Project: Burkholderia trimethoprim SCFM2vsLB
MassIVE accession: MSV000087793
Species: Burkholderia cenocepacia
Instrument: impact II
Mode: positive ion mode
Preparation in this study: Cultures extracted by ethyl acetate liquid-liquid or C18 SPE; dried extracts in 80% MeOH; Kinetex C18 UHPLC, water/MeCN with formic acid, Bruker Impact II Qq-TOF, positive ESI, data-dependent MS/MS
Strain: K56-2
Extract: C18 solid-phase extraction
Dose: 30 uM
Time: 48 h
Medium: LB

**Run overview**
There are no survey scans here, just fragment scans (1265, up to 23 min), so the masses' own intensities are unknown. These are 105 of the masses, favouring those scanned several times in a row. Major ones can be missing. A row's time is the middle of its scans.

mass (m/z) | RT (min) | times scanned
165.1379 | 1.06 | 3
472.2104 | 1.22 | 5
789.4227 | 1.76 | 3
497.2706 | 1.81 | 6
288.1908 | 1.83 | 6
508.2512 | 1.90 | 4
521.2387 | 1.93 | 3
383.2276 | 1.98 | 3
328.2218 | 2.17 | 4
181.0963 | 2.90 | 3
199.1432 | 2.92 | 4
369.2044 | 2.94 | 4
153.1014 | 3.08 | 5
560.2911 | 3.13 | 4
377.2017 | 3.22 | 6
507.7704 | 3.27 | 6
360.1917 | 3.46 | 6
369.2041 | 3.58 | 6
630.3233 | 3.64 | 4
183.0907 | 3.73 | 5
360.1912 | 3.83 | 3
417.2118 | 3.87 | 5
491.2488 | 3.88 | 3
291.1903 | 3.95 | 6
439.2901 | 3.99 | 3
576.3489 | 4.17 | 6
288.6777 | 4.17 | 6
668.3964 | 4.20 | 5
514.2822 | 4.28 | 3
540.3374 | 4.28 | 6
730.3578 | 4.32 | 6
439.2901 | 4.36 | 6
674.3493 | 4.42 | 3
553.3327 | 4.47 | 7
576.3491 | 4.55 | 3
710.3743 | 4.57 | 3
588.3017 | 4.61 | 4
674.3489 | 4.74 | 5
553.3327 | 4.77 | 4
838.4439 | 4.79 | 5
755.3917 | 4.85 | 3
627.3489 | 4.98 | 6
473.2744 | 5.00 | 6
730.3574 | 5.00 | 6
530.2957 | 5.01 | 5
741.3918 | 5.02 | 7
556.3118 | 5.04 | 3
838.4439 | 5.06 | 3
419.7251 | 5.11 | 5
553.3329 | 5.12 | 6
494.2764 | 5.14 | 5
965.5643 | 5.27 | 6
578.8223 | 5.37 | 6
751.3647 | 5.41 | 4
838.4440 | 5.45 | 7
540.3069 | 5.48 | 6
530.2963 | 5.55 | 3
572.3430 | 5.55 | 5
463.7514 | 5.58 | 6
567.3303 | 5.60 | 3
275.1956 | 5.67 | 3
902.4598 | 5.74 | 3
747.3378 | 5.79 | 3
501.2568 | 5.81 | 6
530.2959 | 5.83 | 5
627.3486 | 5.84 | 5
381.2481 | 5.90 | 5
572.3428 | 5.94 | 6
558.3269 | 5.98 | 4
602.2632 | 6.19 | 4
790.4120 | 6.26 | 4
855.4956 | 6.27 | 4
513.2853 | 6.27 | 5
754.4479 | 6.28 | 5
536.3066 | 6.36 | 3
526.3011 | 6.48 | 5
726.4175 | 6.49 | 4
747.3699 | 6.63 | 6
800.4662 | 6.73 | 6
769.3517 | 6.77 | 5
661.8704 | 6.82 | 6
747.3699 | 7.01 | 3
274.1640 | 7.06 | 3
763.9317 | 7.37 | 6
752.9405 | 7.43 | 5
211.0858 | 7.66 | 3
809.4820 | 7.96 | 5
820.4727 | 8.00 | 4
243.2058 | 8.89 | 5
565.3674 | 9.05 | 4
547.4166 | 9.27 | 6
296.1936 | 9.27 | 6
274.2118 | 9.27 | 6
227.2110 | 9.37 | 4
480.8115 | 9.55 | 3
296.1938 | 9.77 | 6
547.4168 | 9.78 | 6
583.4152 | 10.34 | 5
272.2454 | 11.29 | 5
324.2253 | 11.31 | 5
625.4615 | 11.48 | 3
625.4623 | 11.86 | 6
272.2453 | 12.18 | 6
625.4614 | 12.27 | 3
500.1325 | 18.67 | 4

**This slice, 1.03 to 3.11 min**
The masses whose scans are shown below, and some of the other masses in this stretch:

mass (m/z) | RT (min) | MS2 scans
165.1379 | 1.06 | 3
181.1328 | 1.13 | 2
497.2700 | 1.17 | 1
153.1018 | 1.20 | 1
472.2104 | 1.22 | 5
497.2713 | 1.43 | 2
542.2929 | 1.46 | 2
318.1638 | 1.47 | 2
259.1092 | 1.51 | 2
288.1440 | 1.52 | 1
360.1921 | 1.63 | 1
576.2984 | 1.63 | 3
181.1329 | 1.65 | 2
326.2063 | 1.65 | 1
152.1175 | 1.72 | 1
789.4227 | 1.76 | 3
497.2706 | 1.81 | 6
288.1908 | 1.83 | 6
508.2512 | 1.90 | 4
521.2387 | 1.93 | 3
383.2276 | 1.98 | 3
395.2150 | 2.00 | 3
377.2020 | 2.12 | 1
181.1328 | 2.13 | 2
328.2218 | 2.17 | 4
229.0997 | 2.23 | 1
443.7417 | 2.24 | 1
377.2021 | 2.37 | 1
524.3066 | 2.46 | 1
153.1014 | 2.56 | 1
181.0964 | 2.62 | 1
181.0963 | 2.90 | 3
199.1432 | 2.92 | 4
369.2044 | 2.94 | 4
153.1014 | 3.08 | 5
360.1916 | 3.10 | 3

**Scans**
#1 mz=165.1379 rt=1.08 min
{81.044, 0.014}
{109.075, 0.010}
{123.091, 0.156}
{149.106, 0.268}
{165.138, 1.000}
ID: Ion C10H17N2+, likely [M+H]+ of C10H16N2; structure open.
Structure candidates for C10H16N2 [M+H]+, most likely first: CC(C)c1cnc2n1CCCC2: 0.07; 3-propan-2-yl-4,5,6,7-tetrahydro-1H-indazole, CC(C)c1n[nH]c2c1CCCC2: 0.05; 2,5-Diisopropyl-pyrazine, CC(C)c1cnc(C(C)C)cn1: 0.03; other: 0.85
Fragment ions: 81.044 C4H5N2+ (C6H12 lost); 123.091 C7H11N2+ (C3H6 lost); 149.106 C9H13N2+ (CH4 lost); 165.138 C10H17N2+ (precursor)

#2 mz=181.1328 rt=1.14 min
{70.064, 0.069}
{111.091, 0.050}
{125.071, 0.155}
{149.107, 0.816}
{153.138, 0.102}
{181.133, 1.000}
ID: Ion C10H17N2O+, likely [M+H]+ of C10H16N2O; structure open.
Structure candidates for C10H16N2O [M+H]+, most likely first: 1-oxido-2,5-di(propan-2-yl)pyrazin-1-ium, CC(C)c1c[n+]([O-])c(C(C)C)cn1: 0.12; other: 0.88
Fragment ions: 70.064 C4H8N+; 111.091 C6H11N2+ (C4H6O lost); 125.071 C6H9N2O+ (C4H8 lost); 149.107 C9H13N2+ (CH4O lost); 153.138 C9H17N2+ (CO lost); 181.133 C10H17N2O+ (precursor)

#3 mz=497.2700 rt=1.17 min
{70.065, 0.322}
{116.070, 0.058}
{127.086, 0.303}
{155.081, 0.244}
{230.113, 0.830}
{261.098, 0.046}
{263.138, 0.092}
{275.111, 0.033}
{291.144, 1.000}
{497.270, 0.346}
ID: Tentatively CCC(C)C(NC(=O)C1CCCN1C(=O)CN)C(=O)N1CCCC1C(=O)NC(CC(N)=O)C(=O)O or a related isomer (C22H36N6O7, [M+H]+).
Structure candidates for C22H36N6O7 [M+H]+, most likely first: CCC(C)C(NC(=O)C1CCCN1C(=O)CN)C(=O)N1CCCC1C(=O)NC(CC(N)=O)C(=O)O: 0.28; CC(C)CC(NC(=O)C1CCCN1C(=O)CN)C(=O)N1CCCC1C(=O)NC(CC(N)=O)C(=O)O (in silico): 0.06; CCC(C)C(NC(=O)CNC(=O)C1CCCN1)C(=O)N1CCCC1C(=O)NC(CC(N)=O)C(=O)O (in silico): 0.04; other: 0.62
Fragment ions: 70.065 C4H8N+; 116.070 C5H10NO2+; 127.086 C6H11N2O+; 155.081 C7H11N2O2+; 230.113 C9H16N3O4+; 263.138 C14H19N2O3+; 497.270 C22H37N6O7+ (precursor)

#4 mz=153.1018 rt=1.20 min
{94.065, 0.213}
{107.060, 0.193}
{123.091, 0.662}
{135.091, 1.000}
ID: Ion C8H13N2O+, likely [M+H]+ of C8H12N2O; structure open.
Structure candidates for C8H12N2O [M+H]+, most likely first: (3,5,6-trimethylpyrazin-2-yl)methanol, Cc1nc(C)c(CO)nc1C: 0.08; CCc1cnc(CCO)cn1 (in silico): 0.07; CCc1cncc(CCO)n1 (in silico): 0.04; Cc1cnc(CCO)c(C)n1 (in silico): 0.04; other: 0.77
Fragment ions: 94.065 C6H8N+ (C2H5NO lost); 107.060 C6H7N2+ (C2H6O lost); 123.091 C7H11N2+ (CH2O lost); 135.091 C8H11N2+ (H2O lost)

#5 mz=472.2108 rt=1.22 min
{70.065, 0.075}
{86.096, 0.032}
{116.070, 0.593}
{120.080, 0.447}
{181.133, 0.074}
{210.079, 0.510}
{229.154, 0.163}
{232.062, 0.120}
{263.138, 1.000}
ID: By mass alone: 116.070 C5H10NO2+, 70.065 C4H8N+.

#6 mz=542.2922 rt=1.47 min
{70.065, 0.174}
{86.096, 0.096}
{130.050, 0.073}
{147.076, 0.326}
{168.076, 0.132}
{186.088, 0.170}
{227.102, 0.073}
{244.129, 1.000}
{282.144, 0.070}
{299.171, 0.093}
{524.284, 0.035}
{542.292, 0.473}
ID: Ion C23H40N7O8+, likely [M+H]+ of C23H39N7O8; structure open.
Structure candidates for C23H39N7O8 [M+H]+, most likely first: CC(C)CC(NC(=O)CNC(=O)C(N)CCC(N)=O)C(=O)N1CCCC1C(=O)NC(CCC(N)=O)C(=O)O (in silico): 0.10; CCC(C)C(NC(=O)CNC(=O)C(N)CCC(N)=O)C(=O)N1CCCC1C(=O)NC(CCC(N)=O)C(=O)O (in silico): 0.03; other: 0.87
Fragment ions: 70.065 C4H8N+; 86.096 C5H12N+; 130.050 C5H8NO3+; 147.076 C5H11N2O3+; 168.076 C7H10N3O2+; 186.088 C7H12N3O3+; 542.292 C23H40N7O8+ (precursor)

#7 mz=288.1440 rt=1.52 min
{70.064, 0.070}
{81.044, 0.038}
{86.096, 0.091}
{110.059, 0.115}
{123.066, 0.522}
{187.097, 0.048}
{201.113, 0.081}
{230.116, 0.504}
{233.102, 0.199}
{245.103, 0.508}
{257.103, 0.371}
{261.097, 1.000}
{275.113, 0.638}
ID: Precursor loses CH5N to 257.103. By mass alone: 86.096 C5H12N+, 70.064 C4H8N+.

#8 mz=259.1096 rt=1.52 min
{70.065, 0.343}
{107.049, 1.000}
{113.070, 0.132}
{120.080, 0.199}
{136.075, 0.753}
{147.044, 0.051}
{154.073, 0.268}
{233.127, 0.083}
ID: Composition C14H15N2O3+; not identified further. A better scan would help confirm this.
Structure candidates, most likely first: O=C1NC(Cc2ccc(O)cc2)C(=O)N2CCC=C12 as [M+H]+: 0.10; O=C1C(Cc2ccc(O)cc2)NC(=O)C2(O)CCCN12 as [M+H-H2O]+ (in silico): 0.04; other: 0.86
Fragment ions: 70.065 C4H8N+; 107.049 C7H7O+; 113.070 C5H9N2O+; 120.080 C8H10N+; 136.075 C8H10NO+; 147.044 C9H7O2+

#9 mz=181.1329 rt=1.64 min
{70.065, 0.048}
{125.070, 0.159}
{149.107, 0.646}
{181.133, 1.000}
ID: Ion C10H17N2O+, likely [M+H]+ of C10H16N2O; structure open.
Structure candidates for C10H16N2O [M+H]+, most likely first: 1-oxido-2,5-di(propan-2-yl)pyrazin-1-ium, CC(C)c1c[n+]([O-])c(C(C)C)cn1: 0.12; other: 0.88
Fragment ions: 70.065 C4H8N+; 125.070 C6H9N2O+ (C4H8 lost); 149.107 C9H13N2+ (CH4O lost); 181.133 C10H17N2O+ (precursor)

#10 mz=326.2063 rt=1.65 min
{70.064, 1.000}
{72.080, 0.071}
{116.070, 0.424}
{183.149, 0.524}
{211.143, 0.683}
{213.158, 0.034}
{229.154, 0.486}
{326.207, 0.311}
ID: Ion C16H28N3O4+, likely [M+H]+ of C16H27N3O4; structure open.
Structure candidates for C16H27N3O4 [M+H]+, most likely first: Pro-Leu-Pro, CC(C)CC(NC(=O)C1CCCN1)C(=O)N1CCCC1C(=O)O: 0.21; Pro-Ile-Pro, CCC(C)C(NC(=O)C1CCCN1)C(=O)N1CCCC1C(=O)O: 0.18; other: 0.61
Fragment ions: 70.064 C4H8N+; 72.080 C4H10N+; 116.070 C5H10NO2+; 183.149 C10H19N2O+; 211.143 C11H19N2O2+; 229.154 C11H21N2O3+ (C5H7NO lost); 326.207 C16H28N3O4+ (precursor)

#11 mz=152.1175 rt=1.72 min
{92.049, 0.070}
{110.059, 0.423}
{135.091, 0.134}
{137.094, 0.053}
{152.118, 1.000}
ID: Ion C8H14N3+, likely [M+H]+ of C8H13N3; structure open.

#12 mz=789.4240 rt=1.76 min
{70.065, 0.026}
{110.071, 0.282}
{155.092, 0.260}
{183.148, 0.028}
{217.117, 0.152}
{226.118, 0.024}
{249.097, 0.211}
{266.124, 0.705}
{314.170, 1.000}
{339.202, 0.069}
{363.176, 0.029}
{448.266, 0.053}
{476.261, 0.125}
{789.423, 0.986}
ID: Best ion formula, uncertain: C36H57N10O10+.
Structure candidates for C36H56N10O10 [M+H]+, most likely first: CC(C)CC(NC(=O)C1CCCN1C(=O)C(CCC(N)=O)NC(=O)C(N)Cc1cnc[nH]1)C(=O)N1CCCC1C(=O)N1CCCC1C(=O)NC(C(=O)O)C(C)O (in silico): 0.08; CCC(C)C(NC(=O)C1CCCN1C(=O)C(CCC(N)=O)NC(=O)C(N)Cc1cnc[nH]1)C(=O)N1CCCC1C(=O)N1CCCC1C(=O)NC(C(=O)O)C(C)O (in silico): 0.03; other: 0.89
Fragment ions: 110.071 C5H8N3+; 155.092 C6H11N4O+; 789.423 C36H57N10O10+ (precursor)

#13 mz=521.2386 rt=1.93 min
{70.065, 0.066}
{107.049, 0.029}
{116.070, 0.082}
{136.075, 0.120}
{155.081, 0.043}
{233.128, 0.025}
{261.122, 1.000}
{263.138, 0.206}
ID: Composition C28H33N4O6+; not identified further.
Fragment ions: 70.065 C4H8N+; 116.070 C5H10NO2+; 136.075 C8H10NO+; 155.081 C7H11N2O2+; 261.122 C14H17N2O3+; 263.138 C14H19N2O3+

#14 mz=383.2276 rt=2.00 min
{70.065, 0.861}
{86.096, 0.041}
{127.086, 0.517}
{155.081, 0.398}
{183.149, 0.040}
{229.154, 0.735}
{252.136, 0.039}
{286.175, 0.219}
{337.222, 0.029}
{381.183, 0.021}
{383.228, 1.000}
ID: Ion C18H31N4O5+, likely [M+H]+ of C18H30N4O5; structure open.
Structure candidates for C18H30N4O5 [M+H]+, most likely first: CC(C)CC(NC(=O)C1CCCN1C(=O)C1CCCN1C(=O)CN)C(=O)O (in silico): 0.10; CCC(C)C(NC(=O)C1CCCN1C(=O)C1CCCN1C(=O)CN)C(=O)O (in silico): 0.06; other: 0.84
Fragment ions: 70.065 C4H8N+; 86.096 C5H12N+; 127.086 C6H11N2O+; 155.081 C7H11N2O2+; 183.149 C10H19N2O+; 229.154 C11H21N2O3+; 286.175 C13H24N3O4+ (C5H7NO lost); 383.228 C18H31N4O5+ (precursor)

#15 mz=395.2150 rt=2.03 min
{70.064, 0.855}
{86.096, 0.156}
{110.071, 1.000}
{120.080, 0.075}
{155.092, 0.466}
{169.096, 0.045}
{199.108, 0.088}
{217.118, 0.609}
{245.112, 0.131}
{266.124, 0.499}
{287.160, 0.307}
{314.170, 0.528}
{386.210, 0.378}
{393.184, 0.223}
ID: By mass alone: 86.096 C5H12N+, 70.064 C4H8N+. Commonly read as 86.096 (leucine or isoleucine immonium), 70.064 (proline immonium), though other structures fit.

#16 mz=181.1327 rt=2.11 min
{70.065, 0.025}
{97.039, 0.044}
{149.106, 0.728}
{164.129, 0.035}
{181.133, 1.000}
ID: Ion C10H17N2O+, likely [M+H]+ of C10H16N2O; structure open.
Structure candidates for C10H16N2O [M+H]+, most likely first: 1-oxido-2,5-di(propan-2-yl)pyrazin-1-ium, CC(C)c1c[n+]([O-])c(C(C)C)cn1: 0.12; other: 0.88
Fragment ions: 97.039 C4H5N2O+ (C6H12 lost); 149.106 C9H13N2+ (CH4O lost); 181.133 C10H17N2O+ (precursor)

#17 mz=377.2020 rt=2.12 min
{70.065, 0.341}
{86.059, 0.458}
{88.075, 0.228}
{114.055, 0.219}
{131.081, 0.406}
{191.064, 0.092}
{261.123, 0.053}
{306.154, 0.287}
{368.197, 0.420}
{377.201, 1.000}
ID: By mass alone: 88.075 C4H10NO+, 86.059 C4H8NO+, 70.065 C4H8N+. Commonly read as 70.065 (proline immonium), though other structures fit.

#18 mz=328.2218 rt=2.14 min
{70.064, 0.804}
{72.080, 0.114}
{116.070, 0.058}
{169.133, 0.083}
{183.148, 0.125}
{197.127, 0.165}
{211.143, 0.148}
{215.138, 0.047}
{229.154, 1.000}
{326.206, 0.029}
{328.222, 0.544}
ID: Tentatively Diprotin B, CC(C)CC(NC(=O)C1CCCN1C(=O)C(N)C(C)C)C(=O)O or a related isomer (C16H29N3O4, [M+H]+).
Structure candidates for C16H29N3O4 [M+H]+, most likely first: Diprotin B, CC(C)CC(NC(=O)C1CCCN1C(=O)C(N)C(C)C)C(=O)O: 0.30; CCC(C)C(NC(=O)C1CCCN1C(=O)C(N)C(C)C)C(=O)O: 0.11; other: 0.59
Fragment ions: 70.064 C4H8N+; 72.080 C4H10N+; 116.070 C5H10NO2+; 169.133 C9H17N2O+; 183.148 C10H19N2O+; 197.127 C10H17N2O2+; 211.143 C11H19N2O2+; 215.138 C10H19N2O3+; 229.154 C11H21N2O3+ (C5H9NO lost); 328.222 C16H30N3O4+ (precursor)

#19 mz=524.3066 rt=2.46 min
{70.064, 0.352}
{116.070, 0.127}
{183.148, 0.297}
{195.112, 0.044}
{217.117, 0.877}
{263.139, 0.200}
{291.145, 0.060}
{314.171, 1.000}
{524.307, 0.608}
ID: Ion C25H42N5O7+, likely [M+H]+ of C25H41N5O7; structure open.
Structure candidates for C25H41N5O7 [M+H]+, most likely first: CCC(C)C(NC(=O)C1CCCN1)C(=O)N1CCCC1C(=O)N1CCCC1C(=O)NC(C(=O)O)C(C)O (in silico): 0.13; other: 0.87
Fragment ions: 70.064 C4H8N+; 116.070 C5H10NO2+; 183.148 C10H19N2O+; 195.112 C10H15N2O2+; 217.117 C9H17N2O4+; 263.139 C14H19N2O3+; 524.307 C25H42N5O7+ (precursor)

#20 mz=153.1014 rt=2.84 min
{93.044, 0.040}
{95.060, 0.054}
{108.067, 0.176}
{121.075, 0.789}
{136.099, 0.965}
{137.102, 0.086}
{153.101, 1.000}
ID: Ion C8H13N2O+, likely [M+H]+ of C8H12N2O; structure open.
Structure candidates for C8H12N2O [M+H]+, most likely first: 5-methyl-1-oxido-2-propan-2-ylpyrazin-1-ium, Cc1c[n+]([O-])c(C(C)C)cn1: 0.07; 2-methyl-1-oxido-5-propan-2-ylpyrazin-1-ium, Cc1cnc(C(C)C)c[n+]1[O-]: 0.04; other: 0.89
Fragment ions: 93.044 C5H5N2+ (C3H8O lost); 95.060 C5H7N2+ (C3H6O lost); 121.075 C7H9N2+ (CH4O lost); 153.101 C8H13N2O+ (precursor)

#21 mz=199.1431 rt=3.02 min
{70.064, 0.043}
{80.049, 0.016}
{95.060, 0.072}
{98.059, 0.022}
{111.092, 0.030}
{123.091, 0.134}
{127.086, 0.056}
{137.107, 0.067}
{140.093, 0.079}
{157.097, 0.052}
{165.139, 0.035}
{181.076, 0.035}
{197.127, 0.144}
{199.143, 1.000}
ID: Ion C10H19N2O2+, likely [M+H]+ of C10H18N2O2; structure open.
Structure candidates for C10H18N2O2 [M+H]+, most likely first: Cc1c(C(C)C)n(O)c(C(C)C)[n+]1[O-]: 0.06; CC1CC(=NO)C(C(C)C)CC1=NO: 0.04; other: 0.90
Fragment ions: 70.064 C4H8N+; 80.049 C5H6N+; 95.060 C5H7N2+; 98.059 C5H8NO+; 111.092 C6H11N2+ (C4H8O2 lost); 123.091 C7H11N2+ (C3H8O2 lost); 127.086 C6H11N2O+ (C4H8O lost); 137.107 C8H13N2+ (C2H6O2 lost); 157.097 C7H13N2O2+ (C3H6 lost); 199.143 C10H19N2O2+ (precursor)

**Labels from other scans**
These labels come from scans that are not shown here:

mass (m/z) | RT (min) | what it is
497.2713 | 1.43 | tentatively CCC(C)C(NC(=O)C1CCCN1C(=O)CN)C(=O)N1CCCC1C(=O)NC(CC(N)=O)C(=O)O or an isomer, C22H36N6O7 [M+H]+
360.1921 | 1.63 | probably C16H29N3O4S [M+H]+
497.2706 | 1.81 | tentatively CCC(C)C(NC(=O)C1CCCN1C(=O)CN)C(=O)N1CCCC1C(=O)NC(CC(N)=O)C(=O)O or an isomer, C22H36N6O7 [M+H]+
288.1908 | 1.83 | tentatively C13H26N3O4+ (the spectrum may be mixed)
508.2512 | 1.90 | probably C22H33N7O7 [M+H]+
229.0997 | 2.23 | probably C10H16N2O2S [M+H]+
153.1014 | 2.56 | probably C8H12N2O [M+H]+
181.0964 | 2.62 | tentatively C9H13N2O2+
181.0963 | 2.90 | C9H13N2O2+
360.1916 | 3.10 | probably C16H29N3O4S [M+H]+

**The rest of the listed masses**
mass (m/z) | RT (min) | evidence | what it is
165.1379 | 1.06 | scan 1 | probably C10H16N2 [M+H]+
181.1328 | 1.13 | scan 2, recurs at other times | probably C10H16N2O [M+H]+ (perhaps background, or a peak's tail)
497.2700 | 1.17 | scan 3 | tentatively CCC(C)C(NC(=O)C1CCCN1C(=O)CN)C(=O)N1CCCC1C(=O)NC(CC(N)=O)C(=O)O or an isomer, C22H36N6O7 [M+H]+
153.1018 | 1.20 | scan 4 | probably C8H12N2O [M+H]+
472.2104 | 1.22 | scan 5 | unassigned
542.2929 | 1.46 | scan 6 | probably C23H39N7O8 [M+H]+
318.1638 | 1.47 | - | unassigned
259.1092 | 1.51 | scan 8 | probably C14H15N2O3+
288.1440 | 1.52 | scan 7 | unassigned
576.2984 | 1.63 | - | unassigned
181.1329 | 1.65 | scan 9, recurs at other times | probably C10H16N2O [M+H]+ (perhaps background, or a peak's tail)
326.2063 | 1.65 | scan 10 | probably C16H27N3O4 [M+H]+
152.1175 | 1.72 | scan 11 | probably C8H13N3 [M+H]+
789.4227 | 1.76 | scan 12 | tentatively C36H57N10O10+
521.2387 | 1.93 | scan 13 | C28H33N4O6+
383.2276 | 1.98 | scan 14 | probably C18H30N4O5 [M+H]+
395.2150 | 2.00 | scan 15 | unassigned
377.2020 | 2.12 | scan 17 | unassigned
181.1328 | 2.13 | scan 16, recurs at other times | probably C10H16N2O [M+H]+ (perhaps background, or a peak's tail)
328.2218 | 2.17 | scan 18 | tentatively Diprotin B or an isomer, C16H29N3O4 [M+H]+
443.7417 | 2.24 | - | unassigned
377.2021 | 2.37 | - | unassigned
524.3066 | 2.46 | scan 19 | probably C25H41N5O7 [M+H]+
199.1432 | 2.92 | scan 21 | probably C10H18N2O2 [M+H]+
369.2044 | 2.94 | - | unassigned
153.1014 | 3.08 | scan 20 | probably C8H12N2O [M+H]+